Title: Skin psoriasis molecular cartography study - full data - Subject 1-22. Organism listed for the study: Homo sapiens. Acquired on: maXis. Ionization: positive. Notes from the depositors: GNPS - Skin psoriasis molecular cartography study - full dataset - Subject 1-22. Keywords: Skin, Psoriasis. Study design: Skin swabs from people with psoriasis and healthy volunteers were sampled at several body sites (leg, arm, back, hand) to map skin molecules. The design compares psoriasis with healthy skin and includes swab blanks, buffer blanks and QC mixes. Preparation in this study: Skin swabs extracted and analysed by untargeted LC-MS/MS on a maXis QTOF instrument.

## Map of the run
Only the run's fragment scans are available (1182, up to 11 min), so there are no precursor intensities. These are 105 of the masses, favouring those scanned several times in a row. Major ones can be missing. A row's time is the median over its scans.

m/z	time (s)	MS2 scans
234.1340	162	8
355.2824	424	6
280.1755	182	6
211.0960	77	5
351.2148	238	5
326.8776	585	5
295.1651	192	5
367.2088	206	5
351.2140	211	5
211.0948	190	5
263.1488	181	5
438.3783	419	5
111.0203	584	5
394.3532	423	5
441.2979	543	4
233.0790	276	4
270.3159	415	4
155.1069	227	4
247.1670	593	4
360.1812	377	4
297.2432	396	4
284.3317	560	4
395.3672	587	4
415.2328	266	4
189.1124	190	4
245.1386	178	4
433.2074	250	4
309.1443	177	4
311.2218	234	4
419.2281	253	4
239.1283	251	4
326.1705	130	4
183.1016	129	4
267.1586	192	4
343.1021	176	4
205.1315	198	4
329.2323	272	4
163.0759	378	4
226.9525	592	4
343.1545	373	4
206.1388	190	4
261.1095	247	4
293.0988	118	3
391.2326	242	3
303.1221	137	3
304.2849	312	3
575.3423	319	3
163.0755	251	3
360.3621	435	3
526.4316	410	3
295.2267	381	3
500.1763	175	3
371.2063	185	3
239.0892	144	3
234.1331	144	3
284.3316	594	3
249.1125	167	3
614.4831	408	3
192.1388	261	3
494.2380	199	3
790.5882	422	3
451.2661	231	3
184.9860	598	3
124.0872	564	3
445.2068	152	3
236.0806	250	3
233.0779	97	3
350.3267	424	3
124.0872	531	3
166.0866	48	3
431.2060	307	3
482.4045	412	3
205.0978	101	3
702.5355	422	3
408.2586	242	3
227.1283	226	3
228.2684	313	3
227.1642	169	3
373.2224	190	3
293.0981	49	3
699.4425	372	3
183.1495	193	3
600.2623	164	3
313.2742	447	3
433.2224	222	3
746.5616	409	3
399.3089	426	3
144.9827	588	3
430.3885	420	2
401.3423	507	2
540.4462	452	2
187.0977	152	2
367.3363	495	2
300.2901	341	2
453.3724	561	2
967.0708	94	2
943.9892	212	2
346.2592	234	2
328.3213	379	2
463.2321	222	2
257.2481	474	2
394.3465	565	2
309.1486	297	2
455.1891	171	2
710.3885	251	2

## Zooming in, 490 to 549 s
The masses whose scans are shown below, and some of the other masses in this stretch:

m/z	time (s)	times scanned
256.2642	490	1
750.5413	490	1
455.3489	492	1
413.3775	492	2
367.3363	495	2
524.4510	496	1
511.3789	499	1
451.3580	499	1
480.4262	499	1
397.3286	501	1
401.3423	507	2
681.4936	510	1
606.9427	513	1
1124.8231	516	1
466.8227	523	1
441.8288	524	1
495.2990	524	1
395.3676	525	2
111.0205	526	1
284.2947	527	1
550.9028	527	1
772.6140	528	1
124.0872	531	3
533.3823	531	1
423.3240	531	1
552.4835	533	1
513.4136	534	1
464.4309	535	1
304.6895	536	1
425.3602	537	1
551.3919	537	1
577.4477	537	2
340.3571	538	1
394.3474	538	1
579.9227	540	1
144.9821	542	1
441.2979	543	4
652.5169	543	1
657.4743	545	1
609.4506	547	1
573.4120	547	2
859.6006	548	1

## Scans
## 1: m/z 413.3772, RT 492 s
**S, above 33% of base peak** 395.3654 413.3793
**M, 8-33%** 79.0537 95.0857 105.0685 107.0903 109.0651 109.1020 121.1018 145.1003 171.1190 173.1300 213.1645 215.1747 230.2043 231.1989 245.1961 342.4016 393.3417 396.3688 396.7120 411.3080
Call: The ion is C29H49O+.

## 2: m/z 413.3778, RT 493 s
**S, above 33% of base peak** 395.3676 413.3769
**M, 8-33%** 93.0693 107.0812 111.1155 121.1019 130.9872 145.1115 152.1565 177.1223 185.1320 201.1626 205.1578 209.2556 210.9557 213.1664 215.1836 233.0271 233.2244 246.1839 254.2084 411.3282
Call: The ion is C29H49O+. Some main peaks are unassigned, so the spectrum may be mixed.

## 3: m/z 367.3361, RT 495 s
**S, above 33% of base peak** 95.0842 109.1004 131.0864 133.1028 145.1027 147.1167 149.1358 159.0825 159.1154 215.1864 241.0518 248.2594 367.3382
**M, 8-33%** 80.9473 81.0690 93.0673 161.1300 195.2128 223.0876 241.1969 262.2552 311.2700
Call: Tentative composition C27H43+. This scan alone may not settle the call. Some main peaks are unassigned, so the spectrum may be mixed.

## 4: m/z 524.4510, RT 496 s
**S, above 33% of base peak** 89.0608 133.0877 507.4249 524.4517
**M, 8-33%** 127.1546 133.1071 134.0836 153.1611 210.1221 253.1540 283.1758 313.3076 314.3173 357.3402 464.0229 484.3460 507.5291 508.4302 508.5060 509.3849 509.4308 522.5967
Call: Tentative composition C28H62NO7+.

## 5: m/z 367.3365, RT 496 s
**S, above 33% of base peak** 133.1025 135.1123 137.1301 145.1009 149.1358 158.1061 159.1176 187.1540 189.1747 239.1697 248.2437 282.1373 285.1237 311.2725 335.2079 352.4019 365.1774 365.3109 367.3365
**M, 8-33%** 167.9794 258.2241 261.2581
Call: Tentative composition C27H43+. This scan alone may not settle the call. Some main peaks are unassigned, so the spectrum may be mixed.

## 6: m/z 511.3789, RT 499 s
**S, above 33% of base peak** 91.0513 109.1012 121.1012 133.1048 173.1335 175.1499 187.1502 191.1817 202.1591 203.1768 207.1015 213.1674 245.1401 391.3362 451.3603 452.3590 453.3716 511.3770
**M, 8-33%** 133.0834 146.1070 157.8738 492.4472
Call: The ion is C33H51O4+. This scan alone may not settle the call. Some main peaks are unassigned, so the spectrum may be mixed.

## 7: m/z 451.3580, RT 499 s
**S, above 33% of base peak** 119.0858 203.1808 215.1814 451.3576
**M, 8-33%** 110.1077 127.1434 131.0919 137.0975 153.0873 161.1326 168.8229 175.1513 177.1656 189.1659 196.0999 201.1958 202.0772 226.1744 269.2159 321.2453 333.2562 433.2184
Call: Tentative composition C31H47O2+. Some main peaks are unassigned, so the spectrum may be mixed.

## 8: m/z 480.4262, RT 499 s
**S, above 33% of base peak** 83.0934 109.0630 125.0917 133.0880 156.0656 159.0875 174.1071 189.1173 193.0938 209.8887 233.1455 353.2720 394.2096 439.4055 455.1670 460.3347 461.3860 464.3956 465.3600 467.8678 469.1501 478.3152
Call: The ion is C26H58NO6+. This scan alone may not settle the call. Some main peaks are unassigned, so the spectrum may be mixed.

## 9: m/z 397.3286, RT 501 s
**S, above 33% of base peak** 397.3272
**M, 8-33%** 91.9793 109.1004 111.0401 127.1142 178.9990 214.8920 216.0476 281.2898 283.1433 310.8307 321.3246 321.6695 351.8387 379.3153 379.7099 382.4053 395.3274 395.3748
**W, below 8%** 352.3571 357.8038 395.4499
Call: Tentative composition C22H46NaO4+. Another ion of the same compound would help confirm this. Some main peaks are unassigned, so the spectrum may be mixed.

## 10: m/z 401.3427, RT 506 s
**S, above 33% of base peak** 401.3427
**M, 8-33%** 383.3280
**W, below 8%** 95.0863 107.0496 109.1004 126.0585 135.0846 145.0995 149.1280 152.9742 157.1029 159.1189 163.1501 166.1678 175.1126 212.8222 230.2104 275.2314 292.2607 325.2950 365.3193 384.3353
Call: The ion is C27H45O2+.

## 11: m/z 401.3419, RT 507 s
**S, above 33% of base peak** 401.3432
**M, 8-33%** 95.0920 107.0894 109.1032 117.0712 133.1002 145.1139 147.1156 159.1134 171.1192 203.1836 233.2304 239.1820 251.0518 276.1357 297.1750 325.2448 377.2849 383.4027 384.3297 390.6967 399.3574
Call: Tentative composition C27H45O2+.

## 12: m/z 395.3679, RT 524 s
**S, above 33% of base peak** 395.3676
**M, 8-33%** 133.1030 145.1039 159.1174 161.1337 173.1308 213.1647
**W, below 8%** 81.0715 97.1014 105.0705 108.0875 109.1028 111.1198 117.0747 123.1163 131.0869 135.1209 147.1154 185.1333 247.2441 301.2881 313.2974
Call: Tentative composition C29H47+. This scan alone may not settle the call.

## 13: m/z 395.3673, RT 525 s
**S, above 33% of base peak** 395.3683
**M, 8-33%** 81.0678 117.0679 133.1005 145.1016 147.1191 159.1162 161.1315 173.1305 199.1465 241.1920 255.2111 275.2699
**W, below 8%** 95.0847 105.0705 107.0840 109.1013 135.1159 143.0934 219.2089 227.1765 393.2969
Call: The ion is C29H47+.

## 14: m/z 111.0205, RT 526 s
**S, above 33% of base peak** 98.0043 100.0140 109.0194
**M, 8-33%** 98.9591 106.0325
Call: Tentative composition C2H8O3P+. This scan alone may not settle the call. Some main peaks are unassigned, so the spectrum may be mixed.

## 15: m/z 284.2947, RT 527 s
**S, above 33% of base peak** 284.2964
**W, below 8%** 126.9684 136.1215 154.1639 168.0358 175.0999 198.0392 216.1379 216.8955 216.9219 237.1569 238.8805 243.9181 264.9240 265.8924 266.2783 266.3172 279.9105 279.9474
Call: Tentative composition C18H38NO+.

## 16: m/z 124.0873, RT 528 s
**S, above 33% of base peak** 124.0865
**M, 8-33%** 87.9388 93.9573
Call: Tentative composition C6H10N3+. This scan alone may not settle the call.

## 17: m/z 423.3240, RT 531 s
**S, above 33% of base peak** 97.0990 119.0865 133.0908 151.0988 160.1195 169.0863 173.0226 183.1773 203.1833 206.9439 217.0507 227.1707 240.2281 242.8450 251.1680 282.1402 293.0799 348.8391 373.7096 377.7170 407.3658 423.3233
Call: Tentative composition C27H44NaO2+. Another ion of the same compound would help confirm this. Some main peaks are unassigned, so the spectrum may be mixed.

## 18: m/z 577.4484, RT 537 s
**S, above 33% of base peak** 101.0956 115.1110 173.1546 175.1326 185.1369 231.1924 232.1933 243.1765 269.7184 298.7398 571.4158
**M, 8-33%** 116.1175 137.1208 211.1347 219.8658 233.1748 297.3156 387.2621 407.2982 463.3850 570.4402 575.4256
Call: Tentative composition C35H61O6+. This scan alone may not settle the call. Some main peaks are unassigned, so the spectrum may be mixed.

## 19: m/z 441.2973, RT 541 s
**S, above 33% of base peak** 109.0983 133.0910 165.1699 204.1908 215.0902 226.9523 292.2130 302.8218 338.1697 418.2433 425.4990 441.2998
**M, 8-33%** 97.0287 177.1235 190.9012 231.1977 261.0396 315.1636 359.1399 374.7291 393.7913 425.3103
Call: Tentative composition C26H42NaO4+. Another ion of the same compound would help confirm this. Some main peaks are unassigned, so the spectrum may be mixed.

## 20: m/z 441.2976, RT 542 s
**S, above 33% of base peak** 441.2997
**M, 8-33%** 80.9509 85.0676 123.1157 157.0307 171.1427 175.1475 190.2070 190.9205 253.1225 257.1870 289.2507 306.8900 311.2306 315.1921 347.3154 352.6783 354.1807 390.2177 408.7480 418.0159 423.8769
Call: Tentative composition C26H42NaO4+. Another ion of the same compound would help confirm this. Some main peaks are unassigned, so the spectrum may be mixed.

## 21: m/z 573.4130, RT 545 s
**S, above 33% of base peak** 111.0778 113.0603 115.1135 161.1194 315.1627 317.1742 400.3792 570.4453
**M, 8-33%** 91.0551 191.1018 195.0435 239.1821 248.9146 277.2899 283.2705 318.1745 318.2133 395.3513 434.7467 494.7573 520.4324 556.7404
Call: The ion is C33H58NaO6+. This scan alone may not settle the call. Some main peaks are unassigned, so the spectrum may be mixed.

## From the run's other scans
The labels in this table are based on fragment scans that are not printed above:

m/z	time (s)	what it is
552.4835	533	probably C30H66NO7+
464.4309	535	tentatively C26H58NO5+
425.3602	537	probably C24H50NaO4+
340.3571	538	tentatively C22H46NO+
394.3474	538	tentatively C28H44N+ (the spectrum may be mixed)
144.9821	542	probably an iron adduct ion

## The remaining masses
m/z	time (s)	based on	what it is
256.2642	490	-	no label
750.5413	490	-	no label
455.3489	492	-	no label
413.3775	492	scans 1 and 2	probably C29H49O+
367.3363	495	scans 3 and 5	tentatively C27H43+ (the spectrum may be mixed)
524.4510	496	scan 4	tentatively C28H62NO7+
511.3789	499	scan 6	probably C33H51O4+ (the spectrum may be mixed)
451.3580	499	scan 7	tentatively C31H47O2+ (the spectrum may be mixed)
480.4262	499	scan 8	probably C26H58NO6+ (the spectrum may be mixed)
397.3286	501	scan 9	tentatively C22H46NaO4+ (the spectrum may be mixed)
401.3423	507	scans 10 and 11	probably C27H45O2+
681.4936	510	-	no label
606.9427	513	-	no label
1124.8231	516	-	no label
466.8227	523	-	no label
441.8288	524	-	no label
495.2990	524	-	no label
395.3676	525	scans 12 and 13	tentatively C29H47+
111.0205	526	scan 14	tentatively C2H8O3P+ (the spectrum may be mixed)
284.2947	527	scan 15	tentatively C18H38NO+
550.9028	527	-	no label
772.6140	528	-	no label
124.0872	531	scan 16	tentatively C6H10N3+
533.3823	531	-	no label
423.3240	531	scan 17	tentatively C27H44NaO2+ (the spectrum may be mixed)
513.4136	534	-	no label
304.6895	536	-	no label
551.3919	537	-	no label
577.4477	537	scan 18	tentatively C35H61O6+ (the spectrum may be mixed)
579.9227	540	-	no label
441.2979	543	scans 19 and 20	tentatively C26H42NaO4+ (the spectrum may be mixed)
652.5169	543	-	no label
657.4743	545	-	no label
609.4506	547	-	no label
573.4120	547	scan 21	probably C33H58NaO6+ (the spectrum may be mixed)
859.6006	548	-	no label